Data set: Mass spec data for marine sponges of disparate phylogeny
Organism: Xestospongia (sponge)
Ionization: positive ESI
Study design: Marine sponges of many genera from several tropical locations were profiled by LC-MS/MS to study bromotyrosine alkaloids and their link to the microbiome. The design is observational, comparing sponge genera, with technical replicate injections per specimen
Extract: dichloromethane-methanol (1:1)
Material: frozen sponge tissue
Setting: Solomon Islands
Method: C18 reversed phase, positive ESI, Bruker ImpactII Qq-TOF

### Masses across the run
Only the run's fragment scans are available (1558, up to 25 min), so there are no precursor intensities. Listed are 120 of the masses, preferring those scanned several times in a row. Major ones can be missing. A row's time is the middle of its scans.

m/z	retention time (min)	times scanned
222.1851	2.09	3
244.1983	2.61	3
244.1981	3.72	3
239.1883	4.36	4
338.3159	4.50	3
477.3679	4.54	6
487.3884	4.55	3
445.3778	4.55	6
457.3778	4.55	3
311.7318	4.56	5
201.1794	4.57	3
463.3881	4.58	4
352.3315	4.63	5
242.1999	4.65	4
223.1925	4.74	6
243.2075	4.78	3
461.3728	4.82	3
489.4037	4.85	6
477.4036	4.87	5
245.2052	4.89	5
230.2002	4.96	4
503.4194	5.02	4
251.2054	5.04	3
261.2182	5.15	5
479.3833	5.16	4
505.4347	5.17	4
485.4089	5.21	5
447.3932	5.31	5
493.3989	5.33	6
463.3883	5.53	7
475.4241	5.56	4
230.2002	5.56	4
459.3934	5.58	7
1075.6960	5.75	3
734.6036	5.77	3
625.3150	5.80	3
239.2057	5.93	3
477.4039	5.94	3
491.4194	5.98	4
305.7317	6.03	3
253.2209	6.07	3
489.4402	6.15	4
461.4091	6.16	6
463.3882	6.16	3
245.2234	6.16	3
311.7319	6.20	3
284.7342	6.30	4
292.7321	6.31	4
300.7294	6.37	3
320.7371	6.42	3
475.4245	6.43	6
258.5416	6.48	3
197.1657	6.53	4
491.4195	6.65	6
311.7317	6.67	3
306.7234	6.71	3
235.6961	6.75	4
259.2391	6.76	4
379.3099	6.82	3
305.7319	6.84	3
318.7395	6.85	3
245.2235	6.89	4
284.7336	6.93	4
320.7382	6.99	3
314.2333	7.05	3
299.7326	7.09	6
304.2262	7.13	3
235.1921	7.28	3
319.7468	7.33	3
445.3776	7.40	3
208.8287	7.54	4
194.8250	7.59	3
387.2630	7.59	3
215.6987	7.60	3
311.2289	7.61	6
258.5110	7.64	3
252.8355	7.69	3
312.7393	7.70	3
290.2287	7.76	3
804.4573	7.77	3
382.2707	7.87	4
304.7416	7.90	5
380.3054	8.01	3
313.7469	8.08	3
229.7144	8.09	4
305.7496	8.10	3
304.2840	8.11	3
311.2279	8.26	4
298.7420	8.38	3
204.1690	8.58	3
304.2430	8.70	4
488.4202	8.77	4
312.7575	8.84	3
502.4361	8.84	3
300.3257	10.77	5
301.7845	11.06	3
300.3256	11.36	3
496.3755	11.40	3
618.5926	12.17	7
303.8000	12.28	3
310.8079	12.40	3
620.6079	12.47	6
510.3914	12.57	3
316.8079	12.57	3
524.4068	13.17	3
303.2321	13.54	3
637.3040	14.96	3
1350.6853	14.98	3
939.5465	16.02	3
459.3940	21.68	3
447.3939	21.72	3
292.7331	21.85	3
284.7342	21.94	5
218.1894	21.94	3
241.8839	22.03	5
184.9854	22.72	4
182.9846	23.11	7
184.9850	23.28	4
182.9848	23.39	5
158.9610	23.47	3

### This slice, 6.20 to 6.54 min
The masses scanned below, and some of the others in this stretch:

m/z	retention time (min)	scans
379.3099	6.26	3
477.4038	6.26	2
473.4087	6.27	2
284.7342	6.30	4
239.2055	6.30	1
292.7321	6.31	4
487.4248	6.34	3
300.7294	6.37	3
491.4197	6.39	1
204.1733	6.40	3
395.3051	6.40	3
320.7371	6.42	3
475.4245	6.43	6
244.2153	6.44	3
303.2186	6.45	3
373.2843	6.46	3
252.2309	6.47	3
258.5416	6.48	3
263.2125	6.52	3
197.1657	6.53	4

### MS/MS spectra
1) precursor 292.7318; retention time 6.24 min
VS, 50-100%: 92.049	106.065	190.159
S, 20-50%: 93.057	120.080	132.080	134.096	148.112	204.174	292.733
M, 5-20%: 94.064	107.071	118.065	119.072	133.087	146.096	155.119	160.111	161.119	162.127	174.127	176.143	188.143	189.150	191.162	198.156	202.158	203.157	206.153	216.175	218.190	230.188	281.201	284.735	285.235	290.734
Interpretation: Small ions: 92.049 C6H6N+.

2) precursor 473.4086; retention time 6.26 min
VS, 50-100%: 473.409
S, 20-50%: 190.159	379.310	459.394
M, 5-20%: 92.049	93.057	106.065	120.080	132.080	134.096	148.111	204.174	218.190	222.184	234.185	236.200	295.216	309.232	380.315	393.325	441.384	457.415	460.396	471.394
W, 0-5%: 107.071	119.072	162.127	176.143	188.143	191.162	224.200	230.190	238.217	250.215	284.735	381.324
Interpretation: Precursor loses CH4O to 441.384. Candidate ion formulas, none certain: C30H53N2O2+ 0.81. If right, neutral C30H52N2O2, [M+H]+. Assuming C30H53N2O2+: fragments: 459.394 C29H51N2O2+, 441.384 C29H49N2O+, 393.325 C27H41N2+, 250.215 C16H28NO+, 238.217 C15H28NO+, 236.200 C15H26NO+, 234.185 C15H24NO+, 230.190 C16H24N+, 224.200 C14H26NO+, 222.184 C14H24NO+, 218.190 C15H24N+, 204.174 C14H22N+, 188.143 C13H18N+, 176.143 C12H18N+, 162.127 C11H16N+, 148.111 C10H14N+, 134.096 C9H12N+, 132.080 C9H10N+, 106.065 C7H8N+, 92.049 C6H6N+.

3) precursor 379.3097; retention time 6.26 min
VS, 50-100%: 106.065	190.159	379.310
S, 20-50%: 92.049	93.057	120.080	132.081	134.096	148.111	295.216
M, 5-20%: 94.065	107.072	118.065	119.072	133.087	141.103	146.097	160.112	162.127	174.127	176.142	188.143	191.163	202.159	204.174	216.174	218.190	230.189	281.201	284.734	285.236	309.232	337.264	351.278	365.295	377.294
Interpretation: Best ion formula, uncertain: C26H39N2+. Another ion of the same compound would help confirm this. Estimated probability 0.64.
Peaks:
  92.049 = C6H6N+
  94.065 = C6H8N+
  106.065 = C7H8N+
  118.065 = C8H8N+
  132.081 = C9H10N+
  134.096 = C9H12N+
  146.097 = C10H12N+
  148.111 = C10H14N+
  160.112 = C11H14N+
  162.127 = C11H16N+
  174.127 = C12H16N+
  176.142 = C12H18N+
  188.143 = C13H18N+
  202.159 = C14H20N+
  204.174 = C14H22N+
  216.174 = C15H22N+
  218.190 = C15H24N+
  230.189 = C16H24N+
  281.201 = C19H25N2+ (C7H14 lost)
  295.216 = C20H27N2+ (C6H12 lost)
  309.232 = C21H29N2+ (C5H10 lost)
  337.264 = C23H33N2+ (C3H6 lost)
  351.278 = C24H35N2+ (C2H4 lost)
  365.295 = C25H37N2+ (CH2 lost)
  379.310 = precursor

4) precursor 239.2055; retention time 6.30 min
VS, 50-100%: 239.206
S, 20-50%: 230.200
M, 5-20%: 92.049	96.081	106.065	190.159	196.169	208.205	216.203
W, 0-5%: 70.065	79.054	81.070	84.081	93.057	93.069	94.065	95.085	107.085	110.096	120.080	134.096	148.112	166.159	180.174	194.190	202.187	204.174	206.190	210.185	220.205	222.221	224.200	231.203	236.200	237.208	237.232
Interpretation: Not annotated.

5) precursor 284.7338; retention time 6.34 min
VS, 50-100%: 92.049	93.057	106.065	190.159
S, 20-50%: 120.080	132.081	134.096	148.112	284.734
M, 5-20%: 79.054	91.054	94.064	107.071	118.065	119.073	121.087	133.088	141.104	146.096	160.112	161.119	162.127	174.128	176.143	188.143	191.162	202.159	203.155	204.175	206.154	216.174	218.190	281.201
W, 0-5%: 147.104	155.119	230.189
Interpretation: Small ions: 79.054 C6H7+.

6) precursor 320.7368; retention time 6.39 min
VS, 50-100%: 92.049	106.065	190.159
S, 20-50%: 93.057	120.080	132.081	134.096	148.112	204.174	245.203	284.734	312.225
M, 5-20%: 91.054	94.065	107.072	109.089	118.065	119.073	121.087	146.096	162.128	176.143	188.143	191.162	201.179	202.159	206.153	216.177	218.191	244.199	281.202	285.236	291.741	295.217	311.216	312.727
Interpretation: Small ions: 118.065 C8H8N+, 106.065 C7H8N+, 92.049 C6H6N+, 91.054 C7H7+.

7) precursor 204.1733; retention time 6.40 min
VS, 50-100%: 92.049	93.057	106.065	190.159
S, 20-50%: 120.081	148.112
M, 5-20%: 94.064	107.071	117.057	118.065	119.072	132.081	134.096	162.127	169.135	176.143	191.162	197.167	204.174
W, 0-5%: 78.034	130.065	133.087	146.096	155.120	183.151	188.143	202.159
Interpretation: The ion is C14H22N+. Estimated probability 0.91.
Peaks:
  78.034 = C5H4N+
  92.049 = C6H6N+
  94.064 = C6H8N+
  106.065 = C7H8N+ (C7H14 lost)
  118.065 = C8H8N+ (C6H14 lost)
  132.081 = C9H10N+ (C5H12 lost)
  134.096 = C9H12N+ (C5H10 lost)
  146.096 = C10H12N+ (C4H10 lost)
  148.112 = C10H14N+ (C4H8 lost)
  162.127 = C11H16N+ (C3H6 lost)
  176.143 = C12H18N+ (C2H4 lost)
  204.174 = precursor

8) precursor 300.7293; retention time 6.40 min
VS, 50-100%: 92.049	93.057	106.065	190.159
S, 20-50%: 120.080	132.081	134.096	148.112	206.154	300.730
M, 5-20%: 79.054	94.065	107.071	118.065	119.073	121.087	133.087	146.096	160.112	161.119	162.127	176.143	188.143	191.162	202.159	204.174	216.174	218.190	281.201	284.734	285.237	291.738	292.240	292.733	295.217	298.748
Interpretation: Small ions: 92.049 C6H6N+, 79.054 C6H7+.

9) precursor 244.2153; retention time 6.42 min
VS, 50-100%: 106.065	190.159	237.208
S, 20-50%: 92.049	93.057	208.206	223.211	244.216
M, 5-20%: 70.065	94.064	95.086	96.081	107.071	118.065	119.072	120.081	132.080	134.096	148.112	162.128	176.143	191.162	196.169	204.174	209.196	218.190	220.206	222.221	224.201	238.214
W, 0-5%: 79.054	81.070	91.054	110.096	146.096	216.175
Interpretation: Unassigned.

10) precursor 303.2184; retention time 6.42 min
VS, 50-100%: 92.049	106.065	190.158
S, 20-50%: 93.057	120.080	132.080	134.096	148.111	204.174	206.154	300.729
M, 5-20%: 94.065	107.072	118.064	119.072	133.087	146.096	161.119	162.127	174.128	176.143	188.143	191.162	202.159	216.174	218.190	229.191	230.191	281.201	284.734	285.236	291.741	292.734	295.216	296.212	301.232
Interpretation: Small ions: 174.128 C12H16N+, 134.096 C9H12N+, 132.080 C9H10N+, 106.065 C7H8N+, 92.049 C6H6N+. Candidate ion formulas, none certain: C17H27N4O+ 0.14.

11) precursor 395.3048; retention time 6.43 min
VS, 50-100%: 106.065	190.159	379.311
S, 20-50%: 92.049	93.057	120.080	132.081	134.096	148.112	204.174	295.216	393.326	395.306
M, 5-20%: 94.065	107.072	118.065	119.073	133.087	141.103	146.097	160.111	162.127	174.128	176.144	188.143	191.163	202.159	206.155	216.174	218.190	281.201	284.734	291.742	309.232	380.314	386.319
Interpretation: Ion C26H39N2O+, likely [M+H]+ of C26H38N2O; structure open. Estimated probability 0.72.
Peaks:
  92.049 = C6H6N+
  94.065 = C6H8N+
  106.065 = C7H8N+
  118.065 = C8H8N+
  132.081 = C9H10N+
  134.096 = C9H12N+
  141.103 = C7H13N2O+
  146.097 = C10H12N+
  148.112 = C10H14N+
  160.111 = C11H14N+
  162.127 = C11H16N+
  174.128 = C12H16N+
  176.144 = C12H18N+
  188.143 = C13H18N+
  202.159 = C14H20N+
  204.174 = C14H22N+
  206.155 = C13H20NO+
  216.174 = C15H22N+
  218.190 = C15H24N+
  281.201 = C19H25N2+
  295.216 = C20H27N2+
  309.232 = C21H29N2+ (C5H10O lost)
  395.306 = precursor

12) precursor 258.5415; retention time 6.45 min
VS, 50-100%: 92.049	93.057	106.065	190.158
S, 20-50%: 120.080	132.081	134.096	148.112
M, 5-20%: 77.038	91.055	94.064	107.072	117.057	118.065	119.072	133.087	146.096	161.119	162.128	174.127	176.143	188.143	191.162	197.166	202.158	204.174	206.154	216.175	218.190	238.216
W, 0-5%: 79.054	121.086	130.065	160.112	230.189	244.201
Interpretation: Unknown.

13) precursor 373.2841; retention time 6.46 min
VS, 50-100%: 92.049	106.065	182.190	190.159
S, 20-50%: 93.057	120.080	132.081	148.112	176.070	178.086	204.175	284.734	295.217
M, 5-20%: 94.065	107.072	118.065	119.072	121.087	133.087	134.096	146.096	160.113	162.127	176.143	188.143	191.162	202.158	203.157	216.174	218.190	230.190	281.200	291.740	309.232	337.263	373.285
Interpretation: Best ion formula, uncertain: C23H37N2O2+. Estimated probability 0.52.
Peaks:
  92.049 = C6H6N+
  94.065 = C6H8N+
  106.065 = C7H8N+
  118.065 = C8H8N+
  132.081 = C9H10N+
  134.096 = C9H12N+
  146.096 = C10H12N+
  148.112 = C10H14N+
  160.113 = C11H14N+
  162.127 = C11H16N+
  176.070 = C10H10NO2+
  176.143 = C12H18N+
  178.086 = C10H12NO2+
  182.190 = C12H24N+
  188.143 = C13H18N+
  202.158 = C14H20N+
  204.175 = C14H22N+
  216.174 = C15H22N+
  218.190 = C15H24N+
  230.190 = C16H24N+
  295.217 = C20H27N2+
  309.232 = C21H29N2+
  337.263 = C23H33N2+ (2 H2O lost)
  373.285 = precursor

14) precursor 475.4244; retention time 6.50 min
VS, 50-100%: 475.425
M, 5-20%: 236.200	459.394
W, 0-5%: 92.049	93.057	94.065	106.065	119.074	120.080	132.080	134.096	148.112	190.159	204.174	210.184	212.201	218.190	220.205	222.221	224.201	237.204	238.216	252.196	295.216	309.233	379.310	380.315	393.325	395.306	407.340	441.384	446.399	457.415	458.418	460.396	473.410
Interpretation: Ion C30H55N2O2+, likely [M+H]+ of C30H54N2O2; structure open. Estimated probability 0.84.
Peaks:
  92.049 = C6H6N+
  94.065 = C6H8N+
  106.065 = C7H8N+
  132.080 = C9H10N+
  134.096 = C9H12N+
  148.112 = C10H14N+
  204.174 = C14H22N+
  210.184 = C13H24NO+
  212.201 = C13H26NO+
  218.190 = C15H24N+
  220.205 = C15H26N+
  222.221 = C15H28N+
  224.201 = C14H26NO+
  236.200 = C15H26NO+
  238.216 = C15H28NO+
  252.196 = C15H26NO2+
  441.384 = C29H49N2O+
  446.399 = C29H52NO2+ (CH3N lost)
  457.415 = C30H53N2O+ (H2O lost)
  459.394 = C29H51N2O2+ (CH4 lost)
  475.425 = precursor

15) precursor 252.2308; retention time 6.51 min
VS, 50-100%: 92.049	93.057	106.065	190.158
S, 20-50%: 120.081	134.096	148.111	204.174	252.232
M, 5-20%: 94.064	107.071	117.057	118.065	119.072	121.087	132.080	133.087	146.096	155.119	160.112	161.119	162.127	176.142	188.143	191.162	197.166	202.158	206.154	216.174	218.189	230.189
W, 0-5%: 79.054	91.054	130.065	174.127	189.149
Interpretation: Candidate ion formulas, none certain: C16H30NO+ 0.60. If right, neutral C16H29NO, [M+H]+. Assuming C16H30NO+: fragment formulas: 218.189 C15H24N+, 204.174 C14H22N+, 134.096 C9H12N+, 106.065 C7H8N+, 94.064 C6H8N+, 92.049 C6H6N+, 91.054 C7H7+, 79.054 C6H7+.

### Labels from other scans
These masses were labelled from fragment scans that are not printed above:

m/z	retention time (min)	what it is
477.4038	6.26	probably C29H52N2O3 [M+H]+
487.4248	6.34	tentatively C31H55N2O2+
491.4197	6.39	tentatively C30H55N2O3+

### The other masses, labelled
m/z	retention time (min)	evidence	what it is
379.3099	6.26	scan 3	tentatively C26H39N2+
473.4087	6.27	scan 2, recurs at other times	unassigned (perhaps background, or a peak's tail)
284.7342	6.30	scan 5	unassigned
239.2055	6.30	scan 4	unassigned
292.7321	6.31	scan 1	unassigned
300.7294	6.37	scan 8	unassigned
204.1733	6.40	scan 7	C14H22N+
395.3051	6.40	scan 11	probably C26H38N2O [M+H]+
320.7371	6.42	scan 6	unassigned
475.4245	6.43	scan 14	probably C30H54N2O2 [M+H]+
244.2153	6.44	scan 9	unassigned
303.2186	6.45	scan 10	unassigned
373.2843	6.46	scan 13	tentatively C23H37N2O2+
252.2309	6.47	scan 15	unassigned
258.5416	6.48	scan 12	unassigned
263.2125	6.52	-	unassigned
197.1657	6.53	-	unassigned